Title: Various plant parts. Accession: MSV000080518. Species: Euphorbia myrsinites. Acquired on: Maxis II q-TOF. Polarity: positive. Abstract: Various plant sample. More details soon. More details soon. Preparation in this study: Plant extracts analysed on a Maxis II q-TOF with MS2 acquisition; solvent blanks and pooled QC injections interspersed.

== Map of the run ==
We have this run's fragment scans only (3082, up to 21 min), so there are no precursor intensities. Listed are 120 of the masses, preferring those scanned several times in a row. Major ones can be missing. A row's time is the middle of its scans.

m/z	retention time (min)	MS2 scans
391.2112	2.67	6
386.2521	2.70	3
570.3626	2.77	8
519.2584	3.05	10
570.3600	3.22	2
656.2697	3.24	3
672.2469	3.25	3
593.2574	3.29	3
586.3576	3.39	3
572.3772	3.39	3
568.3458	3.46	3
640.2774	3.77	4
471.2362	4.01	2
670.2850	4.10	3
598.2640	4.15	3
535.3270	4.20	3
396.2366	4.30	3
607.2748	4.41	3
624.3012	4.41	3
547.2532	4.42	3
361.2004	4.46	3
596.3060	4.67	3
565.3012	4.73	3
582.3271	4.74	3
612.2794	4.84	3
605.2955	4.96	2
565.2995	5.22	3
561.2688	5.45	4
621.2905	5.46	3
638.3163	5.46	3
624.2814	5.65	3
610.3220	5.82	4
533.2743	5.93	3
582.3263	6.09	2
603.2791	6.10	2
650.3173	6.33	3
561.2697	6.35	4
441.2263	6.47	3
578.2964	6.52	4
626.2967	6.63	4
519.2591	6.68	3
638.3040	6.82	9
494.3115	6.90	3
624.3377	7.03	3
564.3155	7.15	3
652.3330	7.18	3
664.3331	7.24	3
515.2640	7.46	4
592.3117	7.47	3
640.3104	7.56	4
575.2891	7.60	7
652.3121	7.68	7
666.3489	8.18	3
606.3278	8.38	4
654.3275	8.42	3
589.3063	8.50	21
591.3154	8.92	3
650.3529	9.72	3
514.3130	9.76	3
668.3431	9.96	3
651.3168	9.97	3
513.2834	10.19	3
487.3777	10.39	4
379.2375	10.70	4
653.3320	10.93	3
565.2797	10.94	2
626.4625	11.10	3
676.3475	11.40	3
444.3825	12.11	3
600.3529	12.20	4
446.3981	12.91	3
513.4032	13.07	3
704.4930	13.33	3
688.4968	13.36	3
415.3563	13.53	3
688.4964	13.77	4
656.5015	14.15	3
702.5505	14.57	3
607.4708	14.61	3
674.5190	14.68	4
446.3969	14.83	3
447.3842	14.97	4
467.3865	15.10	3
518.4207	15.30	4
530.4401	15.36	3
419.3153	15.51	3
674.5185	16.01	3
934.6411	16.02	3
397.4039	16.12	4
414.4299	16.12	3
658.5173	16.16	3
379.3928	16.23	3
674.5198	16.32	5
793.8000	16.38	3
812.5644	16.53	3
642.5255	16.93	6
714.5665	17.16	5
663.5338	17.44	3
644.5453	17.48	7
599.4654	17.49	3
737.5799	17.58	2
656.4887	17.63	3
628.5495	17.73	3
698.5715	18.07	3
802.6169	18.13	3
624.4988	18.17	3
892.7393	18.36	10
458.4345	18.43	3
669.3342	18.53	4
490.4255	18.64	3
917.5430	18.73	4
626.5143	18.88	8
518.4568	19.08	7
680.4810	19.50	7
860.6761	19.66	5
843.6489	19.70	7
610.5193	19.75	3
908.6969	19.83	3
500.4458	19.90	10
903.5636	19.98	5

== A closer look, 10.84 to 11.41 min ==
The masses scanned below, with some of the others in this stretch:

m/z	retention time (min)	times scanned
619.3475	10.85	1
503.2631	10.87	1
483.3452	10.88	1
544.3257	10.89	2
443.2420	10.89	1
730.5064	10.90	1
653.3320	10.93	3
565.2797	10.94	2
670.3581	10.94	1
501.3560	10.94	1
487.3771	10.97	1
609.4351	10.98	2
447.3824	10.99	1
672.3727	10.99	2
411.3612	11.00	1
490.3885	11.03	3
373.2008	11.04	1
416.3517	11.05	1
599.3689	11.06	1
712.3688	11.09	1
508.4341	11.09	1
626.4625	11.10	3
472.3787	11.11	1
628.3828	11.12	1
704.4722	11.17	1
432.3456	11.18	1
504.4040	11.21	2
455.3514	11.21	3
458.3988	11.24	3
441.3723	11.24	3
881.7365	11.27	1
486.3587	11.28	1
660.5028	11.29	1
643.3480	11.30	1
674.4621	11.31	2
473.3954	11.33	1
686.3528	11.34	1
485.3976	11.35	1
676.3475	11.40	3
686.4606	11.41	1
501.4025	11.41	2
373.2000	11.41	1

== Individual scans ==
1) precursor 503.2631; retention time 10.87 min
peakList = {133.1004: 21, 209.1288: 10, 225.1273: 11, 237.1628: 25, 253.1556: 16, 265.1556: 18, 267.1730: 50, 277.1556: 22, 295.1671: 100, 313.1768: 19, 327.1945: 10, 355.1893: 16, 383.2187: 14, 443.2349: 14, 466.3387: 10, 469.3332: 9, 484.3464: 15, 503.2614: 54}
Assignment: Composition C28H39O8+; not identified further. Confidence 0.97. Class: Prenol lipids.
Fragment ions:
  225.1273: C16H17O+
  237.1628: C18H21+
  267.1730: C19H23O+
  295.1671: C20H23O2+
  313.1768: C20H25O3+ loss of C8H14O5
  327.1945: C21H27O3+ loss of C7H12O5
  355.1893: C22H27O4+ loss of C6H12O4
  383.2187: C24H31O4+ loss of C4H8O4
  503.2614: C28H39O8+ (precursor)

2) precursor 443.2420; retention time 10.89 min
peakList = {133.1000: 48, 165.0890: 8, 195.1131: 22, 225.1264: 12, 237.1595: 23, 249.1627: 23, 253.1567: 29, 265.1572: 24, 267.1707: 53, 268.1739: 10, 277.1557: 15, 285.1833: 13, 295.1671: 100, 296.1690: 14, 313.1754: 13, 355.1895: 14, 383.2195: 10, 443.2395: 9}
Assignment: Composition C26H35O6+; not identified further. May be an in-source fragment. Confidence 0.91.
Fragment ions:
  225.1264: C16H17O+
  249.1627: C19H21+ loss of C7H14O6
  253.1567: C18H21O+ loss of C8H14O5
  265.1572: C19H21O+ loss of C7H14O5
  277.1557: C20H21O+ loss of C6H14O5
  285.1833: C19H25O2+ loss of C7H10O4
  295.1671: C20H23O2+ loss of C6H12O4
  355.1895: C22H27O4+ loss of C4H8O2
  383.2195: C24H31O4+ loss of C2H4O2
  443.2395: C26H35O6+ (precursor)

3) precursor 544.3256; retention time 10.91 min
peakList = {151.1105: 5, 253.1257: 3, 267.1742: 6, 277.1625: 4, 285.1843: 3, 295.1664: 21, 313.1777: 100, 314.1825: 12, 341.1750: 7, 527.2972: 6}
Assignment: C31H46NO7+; most likely C31H42O7 as [M+NH4]+. No structure assigned. Confidence 0.93. Class: Prenol lipids.
Fragment ions:
  151.1105: C10H15O+
  267.1742: C19H23O+
  295.1664: C20H23O2+
  313.1777: C20H25O3+
  341.1750: C21H25O4+
  527.2972: C31H43O7+ loss of NH3

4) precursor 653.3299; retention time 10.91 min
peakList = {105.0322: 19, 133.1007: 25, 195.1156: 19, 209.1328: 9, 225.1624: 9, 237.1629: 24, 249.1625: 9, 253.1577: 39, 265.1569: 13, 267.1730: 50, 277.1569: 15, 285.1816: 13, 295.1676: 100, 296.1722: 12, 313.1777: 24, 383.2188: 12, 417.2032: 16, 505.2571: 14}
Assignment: C37H49O10+; most likely C37H48O10 as [M+H]+. No structure assigned. Confidence 0.88.
Fragment ions:
  105.0322: C7H5O+
  195.1156: C15H15+
  209.1328: C16H17+
  225.1624: C17H21+
  237.1629: C18H21+
  249.1625: C19H21+
  253.1577: C18H21O+
  265.1569: C19H21O+
  267.1730: C19H23O+
  277.1569: C20H21O+
  295.1676: C20H23O2+
  313.1777: C20H25O3+
  383.2188: C24H31O4+
  417.2032: C27H29O4+
  505.2571: C31H37O6+ loss of C6H12O4

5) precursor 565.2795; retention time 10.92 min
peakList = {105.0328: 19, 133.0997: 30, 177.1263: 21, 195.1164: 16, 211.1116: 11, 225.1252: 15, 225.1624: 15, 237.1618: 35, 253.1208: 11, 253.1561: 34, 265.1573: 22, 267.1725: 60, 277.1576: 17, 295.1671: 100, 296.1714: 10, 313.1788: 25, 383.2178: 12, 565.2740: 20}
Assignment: Best ion formula, uncertain: C33H41O8+. Confidence 0.53.
Fragment ions:
  105.0328: C7H5O+
  177.1263: C12H17O+
  195.1164: C15H15+
  211.1116: C15H15O+
  225.1252: C16H17O+
  225.1624: C17H21+
  237.1618: C18H21+
  253.1208: C17H17O2+
  253.1561: C18H21O+
  265.1573: C19H21O+
  267.1725: C19H23O+
  277.1576: C20H21O+
  295.1671: C20H23O2+
  313.1788: C20H25O3+
  383.2178: C24H31O4+ loss of C9H10O4
  565.2740: C33H41O8+ (precursor)

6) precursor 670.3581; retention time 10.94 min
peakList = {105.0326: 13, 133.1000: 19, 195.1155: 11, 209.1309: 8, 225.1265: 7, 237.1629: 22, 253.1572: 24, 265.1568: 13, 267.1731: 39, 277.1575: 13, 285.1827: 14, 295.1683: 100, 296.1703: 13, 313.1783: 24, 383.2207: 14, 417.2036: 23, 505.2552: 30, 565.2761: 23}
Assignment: Comes out with scan 4, and together they fit one molecule, C37H48O10, as [M+H]+ there and [M+NH4]+ here. That would make the ion C37H52NO10+.
Fragment ions:
  105.0326: C7H5O+
  195.1155: C15H15+
  209.1309: C16H17+
  225.1265: C16H17O+
  237.1629: C18H21+
  253.1572: C18H21O+
  265.1568: C19H21O+
  267.1731: C19H23O+
  277.1575: C20H21O+
  285.1827: C19H25O2+
  295.1683: C20H23O2+
  313.1783: C20H25O3+
  383.2207: C24H31O4+
  417.2036: C27H29O4+
  505.2552: C31H37O6+ loss of C6H15NO4
  565.2761: C33H41O8+ loss of C4H11NO2

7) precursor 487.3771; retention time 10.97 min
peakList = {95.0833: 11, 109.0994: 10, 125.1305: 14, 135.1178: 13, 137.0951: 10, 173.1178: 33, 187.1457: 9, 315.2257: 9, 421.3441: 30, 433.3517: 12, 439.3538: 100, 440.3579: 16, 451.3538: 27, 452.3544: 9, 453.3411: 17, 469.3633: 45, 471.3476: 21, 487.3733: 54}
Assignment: Composition C31H51O4+; not identified further. Confidence 0.93.
Fragment ions:
  137.0951: C9H13O+
  421.3441: C30H45O+
  439.3538: C30H47O2+ loss of CH4O2
  451.3538: C31H47O2+ loss of 2 H2O
  469.3633: C31H49O3+ loss of H2O
  487.3733: C31H51O4+ (precursor)

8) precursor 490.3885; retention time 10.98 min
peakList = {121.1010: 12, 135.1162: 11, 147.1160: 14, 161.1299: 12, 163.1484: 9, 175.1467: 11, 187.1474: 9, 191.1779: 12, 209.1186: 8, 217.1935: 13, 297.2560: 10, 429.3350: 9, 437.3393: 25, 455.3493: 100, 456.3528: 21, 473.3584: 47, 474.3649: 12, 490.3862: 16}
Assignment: Composition C30H52NO4+; not identified further. Confidence 1.00.
Fragment ions:
  135.1162: C10H15+
  147.1160: C11H15+
  175.1467: C13H19+
  187.1474: C14H19+
  191.1779: C14H23+
  217.1935: C16H25+
  297.2560: C22H33+ loss of C8H19NO4
  429.3350: C28H45O3+ loss of C2H7NO
  437.3393: C30H45O2+ loss of 2 H2O + NH3
  455.3493: C30H47O3+ loss of H2O + NH3
  473.3584: C30H49O4+ loss of NH3
  490.3862: C30H52NO4+ (precursor)

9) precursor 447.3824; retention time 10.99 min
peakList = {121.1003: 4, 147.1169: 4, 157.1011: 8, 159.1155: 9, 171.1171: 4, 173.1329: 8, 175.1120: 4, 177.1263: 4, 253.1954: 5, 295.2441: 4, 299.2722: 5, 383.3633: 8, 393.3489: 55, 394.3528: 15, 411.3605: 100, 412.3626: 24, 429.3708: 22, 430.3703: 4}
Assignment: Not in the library, but it fragments like cholestan-6-oxo-3,5-diol (LMST01010126) (CC(C)CCCC(C)C1CCC2C3CC(=O)C4(O)CC(O)CCC4(C)C3CCC12C) offset by +28.0313 = +C2H4. (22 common, 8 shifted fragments) So [M+H]+ of C29H50O3. The link is tentative.
Fragment ions:
  147.1169: C11H15+
  157.1011: C12H13+
  159.1155: C12H15+
  177.1263: C12H17O+
  383.3633: C28H47+ loss of CH2O2 + H2O
  393.3489: C29H45+ loss of 3 H2O
  411.3605: C29H47O+ loss of 2 H2O
  429.3708: C29H49O2+ loss of H2O

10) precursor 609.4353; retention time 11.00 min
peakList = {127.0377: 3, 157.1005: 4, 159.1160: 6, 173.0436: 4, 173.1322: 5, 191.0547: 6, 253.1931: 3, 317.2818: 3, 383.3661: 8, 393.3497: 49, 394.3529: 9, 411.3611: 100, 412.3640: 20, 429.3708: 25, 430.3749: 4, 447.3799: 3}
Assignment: C35H61O8+; most likely C35H60O8 as [M+H]+. No structure assigned. Confidence 0.93. Class: Steroids and steroid derivatives.
Fragment ions:
  157.1005: C12H13+
  159.1160: C12H15+
  173.0436: C7H9O5+
  173.1322: C13H17+
  191.0547: C7H11O6+
  383.3661: C28H47+
  411.3611: C29H47O+ loss of C6H14O7
  429.3708: C29H49O2+ loss of C6H12O6

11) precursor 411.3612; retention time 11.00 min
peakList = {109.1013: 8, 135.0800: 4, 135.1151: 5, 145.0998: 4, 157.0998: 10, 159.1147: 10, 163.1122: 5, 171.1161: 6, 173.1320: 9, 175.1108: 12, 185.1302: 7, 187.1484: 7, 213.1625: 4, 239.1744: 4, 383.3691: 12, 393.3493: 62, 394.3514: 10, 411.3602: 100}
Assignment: Composition C29H47O+; not identified further. Confidence 1.00. Class: Steroids and steroid derivatives.
Fragment ions:
  109.1013: C8H13+
  135.0800: C9H11O+
  145.0998: C11H13+
  157.0998: C12H13+
  171.1161: C13H15+
  173.1320: C13H17+
  175.1108: C12H15O+
  187.1484: C14H19+
  213.1625: C16H21+ loss of C13H26O
  393.3493: C29H45+ loss of H2O
  411.3602: C29H47O+ (precursor)

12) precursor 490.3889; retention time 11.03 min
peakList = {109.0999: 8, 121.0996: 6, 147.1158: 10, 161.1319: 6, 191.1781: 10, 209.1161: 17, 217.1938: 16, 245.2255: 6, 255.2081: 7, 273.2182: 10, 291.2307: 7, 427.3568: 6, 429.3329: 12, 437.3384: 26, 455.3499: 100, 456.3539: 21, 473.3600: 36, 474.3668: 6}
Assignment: Composition C30H52NO4+; not identified further. Confidence 1.00.
Fragment ions:
  109.0999: C8H13+
  147.1158: C11H15+
  191.1781: C14H23+
  209.1161: C12H17O3+
  217.1938: C16H25+
  245.2255: C18H29+
  255.2081: C19H27+
  291.2307: C19H31O2+ loss of C11H21NO2
  427.3568: C29H47O2+ loss of CH5NO2
  429.3329: C28H45O3+ loss of C2H7NO
  437.3384: C30H45O2+ loss of 2 H2O + NH3
  455.3499: C30H47O3+ loss of H2O + NH3
  473.3600: C30H49O4+ loss of NH3

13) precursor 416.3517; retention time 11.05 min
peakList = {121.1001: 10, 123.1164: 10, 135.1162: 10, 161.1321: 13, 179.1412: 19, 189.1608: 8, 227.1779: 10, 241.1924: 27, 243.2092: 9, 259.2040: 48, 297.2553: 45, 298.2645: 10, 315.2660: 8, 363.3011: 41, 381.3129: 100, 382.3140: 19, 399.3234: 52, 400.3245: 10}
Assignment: Composition C27H46NO2+; not identified further. Confidence 1.00.
Fragment ions:
  123.1164: C9H15+
  135.1162: C10H15+
  179.1412: C12H19O+
  227.1779: C17H23+ loss of C10H23NO2
  243.2092: C18H27+ loss of C9H19NO2
  259.2040: C18H27O+ loss of C9H19NO
  297.2553: C22H33+ loss of C5H13NO2
  298.2645: C22H34+•
  315.2660: C22H35O+ loss of C5H11NO
  363.3011: C27H39+ loss of 2 H2O + NH3
  381.3129: C27H41O+ loss of H2O + NH3
  399.3234: C27H43O2+ loss of NH3

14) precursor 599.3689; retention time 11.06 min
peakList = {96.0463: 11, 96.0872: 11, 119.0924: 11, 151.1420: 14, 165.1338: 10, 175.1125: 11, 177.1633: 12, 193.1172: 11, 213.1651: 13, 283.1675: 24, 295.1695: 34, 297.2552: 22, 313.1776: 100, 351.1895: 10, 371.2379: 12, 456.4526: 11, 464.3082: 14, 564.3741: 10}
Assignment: No confident formula. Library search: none.

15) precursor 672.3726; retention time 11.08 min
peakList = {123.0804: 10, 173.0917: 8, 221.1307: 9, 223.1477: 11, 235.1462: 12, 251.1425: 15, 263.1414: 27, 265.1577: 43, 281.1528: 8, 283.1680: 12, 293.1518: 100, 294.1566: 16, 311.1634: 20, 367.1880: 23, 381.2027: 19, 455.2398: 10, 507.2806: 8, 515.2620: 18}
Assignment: Best ion formula, uncertain: C37H54NO10+. Confidence 0.56.
Fragment ions:
  123.0804: C8H11O+
  221.1307: C17H17+
  223.1477: C17H19+
  235.1462: C18H19+
  251.1425: C18H19O+
  263.1414: C19H19O+
  265.1577: C19H21O+
  281.1528: C19H21O2+
  283.1680: C19H23O2+
  293.1518: C20H21O2+
  311.1634: C20H23O3+
  367.1880: C23H27O4+
  381.2027: C24H29O4+
  455.2398: C27H35O6+
  515.2620: C29H39O8+ loss of C8H15NO2

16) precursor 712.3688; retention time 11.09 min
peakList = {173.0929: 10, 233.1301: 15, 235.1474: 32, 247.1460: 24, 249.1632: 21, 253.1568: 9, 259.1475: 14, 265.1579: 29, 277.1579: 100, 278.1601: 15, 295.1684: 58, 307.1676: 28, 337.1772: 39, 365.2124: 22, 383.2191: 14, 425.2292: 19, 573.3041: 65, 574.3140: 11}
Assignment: Candidate ion formulas, none certain: C39H54NO11+, score 0.21. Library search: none.

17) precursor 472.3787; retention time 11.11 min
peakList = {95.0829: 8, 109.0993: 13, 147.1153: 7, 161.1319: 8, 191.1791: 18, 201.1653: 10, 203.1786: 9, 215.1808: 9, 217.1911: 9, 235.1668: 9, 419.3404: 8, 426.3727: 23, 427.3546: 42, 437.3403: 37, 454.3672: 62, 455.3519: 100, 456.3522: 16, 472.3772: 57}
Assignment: Best ion formula, uncertain: C30H50NO3+. A better scan would help confirm this. Confidence 0.79.
Fragment ions:
  147.1153: C11H15+
  191.1791: C14H23+
  203.1786: C15H23+
  235.1668: C15H23O2+
  426.3727: C29H48NO+ loss of CH2O2
  427.3546: C29H47O2+ loss of CH3NO
  437.3403: C30H45O2+ loss of H2O + NH3
  454.3672: C30H48NO2+ loss of H2O
  455.3519: C30H47O3+ loss of NH3
  472.3772: C30H50NO3+ (precursor)

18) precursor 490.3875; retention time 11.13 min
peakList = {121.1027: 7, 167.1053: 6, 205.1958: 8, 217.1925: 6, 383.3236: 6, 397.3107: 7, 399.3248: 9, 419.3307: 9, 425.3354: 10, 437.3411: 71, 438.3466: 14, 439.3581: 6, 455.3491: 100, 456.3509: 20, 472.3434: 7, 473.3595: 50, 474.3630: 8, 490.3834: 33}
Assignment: C30H52NO4+; most likely C30H48O4 as [M+NH4]+. No structure assigned. Confidence 0.96.
Fragment ions:
  167.1053: C10H15O2+
  399.3248: C27H43O2+ loss of C3H9NO2
  419.3307: C30H43O+
  437.3411: C30H45O2+ loss of 2 H2O + NH3
  455.3491: C30H47O3+ loss of H2O + NH3
  473.3595: C30H49O4+ loss of NH3
  490.3834: C30H52NO4+ (precursor)

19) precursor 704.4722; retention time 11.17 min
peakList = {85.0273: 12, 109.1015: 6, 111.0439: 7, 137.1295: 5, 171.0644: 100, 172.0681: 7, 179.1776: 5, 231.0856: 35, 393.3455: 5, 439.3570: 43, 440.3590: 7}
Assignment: Low-mass fragments fit 111.0439 C6H7O2+, 109.1015 C8H13+, 85.0273 C4H5O2+. No confident formula. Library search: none.

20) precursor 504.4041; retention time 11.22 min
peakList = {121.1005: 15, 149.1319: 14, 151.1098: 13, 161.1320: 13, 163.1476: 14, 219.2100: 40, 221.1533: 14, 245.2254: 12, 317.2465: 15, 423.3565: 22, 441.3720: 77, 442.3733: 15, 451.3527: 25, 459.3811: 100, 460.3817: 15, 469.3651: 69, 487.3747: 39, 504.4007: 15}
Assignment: Composition C31H54NO4+; not identified further. Confidence 0.98.
Fragment ions:
  163.1476: C12H19+
  219.2100: C16H27+
  221.1533: C14H21O2+
  245.2254: C18H29+
  317.2465: C21H33O2+ loss of C10H21NO2
  441.3720: C30H49O2+ loss of CH5NO2
  451.3527: C31H47O2+ loss of 2 H2O + NH3
  459.3811: C30H51O3+ loss of CH3NO
  469.3651: C31H49O3+ loss of H2O + NH3
  487.3747: C31H51O4+ loss of NH3
  504.4007: C31H54NO4+ (precursor)

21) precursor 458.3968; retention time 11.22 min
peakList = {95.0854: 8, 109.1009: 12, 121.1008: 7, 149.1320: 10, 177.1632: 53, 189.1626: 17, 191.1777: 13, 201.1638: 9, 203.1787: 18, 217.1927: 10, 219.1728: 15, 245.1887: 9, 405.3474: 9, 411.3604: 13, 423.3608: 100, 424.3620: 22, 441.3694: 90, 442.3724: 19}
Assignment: C30H52NO2+; most likely C30H48O2 as [M+NH4]+. No structure assigned. Confidence 0.98.
Fragment ions:
  95.0854: C7H11+
  109.1009: C8H13+
  177.1632: C13H21+
  189.1626: C14H21+
  191.1777: C14H23+
  201.1638: C15H21+
  203.1787: C15H23+
  219.1728: C15H23O+
  245.1887: C17H25O+
  405.3474: C30H45+ loss of 2 H2O + NH3
  411.3604: C29H47O+ loss of CH5NO
  423.3608: C30H47O+ loss of H2O + NH3
  441.3694: C30H49O2+ loss of NH3

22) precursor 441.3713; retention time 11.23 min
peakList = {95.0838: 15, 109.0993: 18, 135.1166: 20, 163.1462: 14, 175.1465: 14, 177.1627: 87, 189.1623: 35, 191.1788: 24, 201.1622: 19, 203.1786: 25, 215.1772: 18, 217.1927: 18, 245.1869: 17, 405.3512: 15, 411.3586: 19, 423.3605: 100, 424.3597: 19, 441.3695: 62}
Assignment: Composition C30H49O2+; not identified further. Confidence 1.00.
Fragment ions:
  135.1166: C10H15+
  175.1465: C13H19+
  177.1627: C13H21+
  189.1623: C14H21+
  191.1788: C14H23+
  201.1622: C15H21+
  203.1786: C15H23+
  215.1772: C16H23+
  405.3512: C30H45+ loss of 2 H2O
  411.3586: C29H47O+ loss of CH2O
  423.3605: C30H47O+ loss of H2O
  441.3695: C30H49O2+ (precursor)

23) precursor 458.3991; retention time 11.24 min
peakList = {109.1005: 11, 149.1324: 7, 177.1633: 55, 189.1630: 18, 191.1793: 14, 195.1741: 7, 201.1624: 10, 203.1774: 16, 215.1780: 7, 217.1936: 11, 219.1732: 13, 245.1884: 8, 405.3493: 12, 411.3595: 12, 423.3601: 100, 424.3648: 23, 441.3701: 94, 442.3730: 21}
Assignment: Composition C30H52NO2+; not identified further. Confidence 1.00.
Fragment ions:
  109.1005: C8H13+
  177.1633: C13H21+
  189.1630: C14H21+
  191.1793: C14H23+
  195.1741: C13H23O+
  201.1624: C15H21+
  203.1774: C15H23+
  215.1780: C16H23+
  217.1936: C16H25+
  219.1732: C15H23O+
  245.1884: C17H25O+
  405.3493: C30H45+ loss of 2 H2O + NH3
  411.3595: C29H47O+ loss of CH5NO
  423.3601: C30H47O+ loss of H2O + NH3
  441.3701: C30H49O2+ loss of NH3

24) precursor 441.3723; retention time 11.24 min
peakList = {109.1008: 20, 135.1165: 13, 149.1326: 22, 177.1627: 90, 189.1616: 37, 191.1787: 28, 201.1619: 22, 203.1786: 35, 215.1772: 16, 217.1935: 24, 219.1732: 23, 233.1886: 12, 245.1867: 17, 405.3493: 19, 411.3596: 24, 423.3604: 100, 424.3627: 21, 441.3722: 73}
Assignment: Composition C30H49O2+; not identified further. Confidence 1.00.
Fragment ions:
  109.1008: C8H13+
  135.1165: C10H15+
  177.1627: C13H21+
  191.1787: C14H23+
  201.1619: C15H21+
  203.1786: C15H23+
  215.1772: C16H23+
  217.1935: C16H25+
  219.1732: C15H23O+
  233.1886: C16H25O+
  405.3493: C30H45+ loss of 2 H2O
  411.3596: C29H47O+ loss of CH2O
  423.3604: C30H47O+ loss of H2O
  441.3722: C30H49O2+ (precursor)

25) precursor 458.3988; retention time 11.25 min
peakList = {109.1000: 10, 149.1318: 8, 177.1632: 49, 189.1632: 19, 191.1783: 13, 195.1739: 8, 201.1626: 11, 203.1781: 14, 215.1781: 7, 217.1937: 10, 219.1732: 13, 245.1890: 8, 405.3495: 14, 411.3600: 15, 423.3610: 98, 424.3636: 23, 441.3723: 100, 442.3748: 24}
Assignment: Composition C30H52NO2+; not identified further. Confidence 1.00.
Fragment ions:
  109.1000: C8H13+
  177.1632: C13H21+
  189.1632: C14H21+
  191.1783: C14H23+
  195.1739: C13H23O+
  201.1626: C15H21+
  203.1781: C15H23+
  215.1781: C16H23+
  217.1937: C16H25+
  219.1732: C15H23O+
  245.1890: C17H25O+
  405.3495: C30H45+ loss of 2 H2O + NH3
  411.3600: C29H47O+ loss of CH5NO
  423.3610: C30H47O+ loss of H2O + NH3
  441.3723: C30H49O2+ loss of NH3

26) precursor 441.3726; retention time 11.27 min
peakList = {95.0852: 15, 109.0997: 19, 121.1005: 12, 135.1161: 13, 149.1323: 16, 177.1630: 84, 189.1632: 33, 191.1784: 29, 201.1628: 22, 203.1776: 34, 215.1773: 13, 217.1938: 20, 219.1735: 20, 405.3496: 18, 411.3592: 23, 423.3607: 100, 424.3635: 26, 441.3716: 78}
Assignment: Composition C30H49O2+; not identified further. Confidence 1.00.
Fragment ions:
  95.0852: C7H11+
  109.0997: C8H13+
  135.1161: C10H15+
  177.1630: C13H21+
  189.1632: C14H21+
  191.1784: C14H23+
  201.1628: C15H21+
  203.1776: C15H23+
  215.1773: C16H23+
  217.1938: C16H25+
  219.1735: C15H23O+
  405.3496: C30H45+ loss of 2 H2O
  411.3592: C29H47O+ loss of CH2O
  423.3607: C30H47O+ loss of H2O
  441.3716: C30H49O2+ (precursor)

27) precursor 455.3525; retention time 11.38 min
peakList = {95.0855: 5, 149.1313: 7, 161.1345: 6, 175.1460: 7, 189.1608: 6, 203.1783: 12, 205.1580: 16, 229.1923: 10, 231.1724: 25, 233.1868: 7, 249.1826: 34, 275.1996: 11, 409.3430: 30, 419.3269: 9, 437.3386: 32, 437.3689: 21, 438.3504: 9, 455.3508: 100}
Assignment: Composition C30H47O3+; not identified further. Confidence 0.98.
Fragment ions:
  95.0855: C7H11+
  203.1783: C15H23+
  205.1580: C14H21O+
  231.1724: C16H23O+
  249.1826: C16H25O2+
  275.1996: C18H27O2+ loss of C12H20O
  409.3430: C29H45O+ loss of CH2O2
  419.3269: C30H43O+ loss of 2 H2O
  437.3386: C30H45O2+ loss of H2O
  455.3508: C30H47O3+ (precursor)

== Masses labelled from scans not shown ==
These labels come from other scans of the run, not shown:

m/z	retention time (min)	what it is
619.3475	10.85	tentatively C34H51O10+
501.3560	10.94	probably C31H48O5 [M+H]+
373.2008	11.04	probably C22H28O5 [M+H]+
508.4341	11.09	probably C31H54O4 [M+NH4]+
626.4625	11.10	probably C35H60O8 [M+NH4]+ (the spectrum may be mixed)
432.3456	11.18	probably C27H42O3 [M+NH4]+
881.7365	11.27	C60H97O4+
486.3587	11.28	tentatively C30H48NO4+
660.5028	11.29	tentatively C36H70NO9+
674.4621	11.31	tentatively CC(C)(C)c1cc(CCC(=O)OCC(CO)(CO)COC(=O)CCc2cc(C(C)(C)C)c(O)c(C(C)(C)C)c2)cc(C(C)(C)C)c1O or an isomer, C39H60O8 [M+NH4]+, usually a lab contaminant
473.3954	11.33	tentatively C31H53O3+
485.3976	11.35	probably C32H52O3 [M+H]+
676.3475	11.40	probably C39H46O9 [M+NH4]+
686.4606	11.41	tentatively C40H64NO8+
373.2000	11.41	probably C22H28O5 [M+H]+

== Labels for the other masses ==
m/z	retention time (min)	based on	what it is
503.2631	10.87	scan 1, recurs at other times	C28H39O8+ (perhaps background, or a peak's tail)
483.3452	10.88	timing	probably [M+H-H2O]+ of the molecule that gives 501.3560 (C31H48O5)
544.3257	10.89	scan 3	probably C31H42O7 [M+NH4]+
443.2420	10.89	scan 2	C26H35O6+
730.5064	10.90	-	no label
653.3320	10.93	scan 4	probably C37H48O10 [M+H]+
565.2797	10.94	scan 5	tentatively C33H41O8+
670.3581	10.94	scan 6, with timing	probably [M+NH4]+ of the molecule that gives 653.3320 (C37H48O10)
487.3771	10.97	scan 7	C31H51O4+
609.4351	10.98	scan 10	probably C35H60O8 [M+H]+
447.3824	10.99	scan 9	probably C29H50O3 [M+H]+
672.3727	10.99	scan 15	tentatively C37H54NO10+
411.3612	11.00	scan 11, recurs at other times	C29H47O+ (perhaps background, or a peak's tail)
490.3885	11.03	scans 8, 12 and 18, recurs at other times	probably C30H48O4 [M+NH4]+ (perhaps background, or a peak's tail)
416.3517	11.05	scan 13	C27H46NO2+
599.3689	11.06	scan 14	no label
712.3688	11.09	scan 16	no label
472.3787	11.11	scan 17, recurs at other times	tentatively C30H50NO3+ (perhaps background, or a peak's tail)
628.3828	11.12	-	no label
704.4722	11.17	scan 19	no label
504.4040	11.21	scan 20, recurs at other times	C31H54NO4+ (perhaps background, or a peak's tail)
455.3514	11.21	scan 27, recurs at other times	C30H47O3+ (perhaps background, or a peak's tail)
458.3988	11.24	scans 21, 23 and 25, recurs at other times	probably C30H48O2 [M+NH4]+ (perhaps background, or a peak's tail)
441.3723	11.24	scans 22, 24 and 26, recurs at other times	C30H49O2+ (perhaps background, or a peak's tail)
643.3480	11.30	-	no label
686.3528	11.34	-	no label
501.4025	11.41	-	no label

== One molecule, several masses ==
- At 10.93 min, 2 masses probably come from one molecule, C37H48O10: 653.3320 [M+H]+ and 670.3581 [M+NH4]+.
- At 10.94 min, 2 masses probably come from one molecule, C31H48O5: 501.3560 [M+H]+ and 483.3452 [M+H-H2O]+.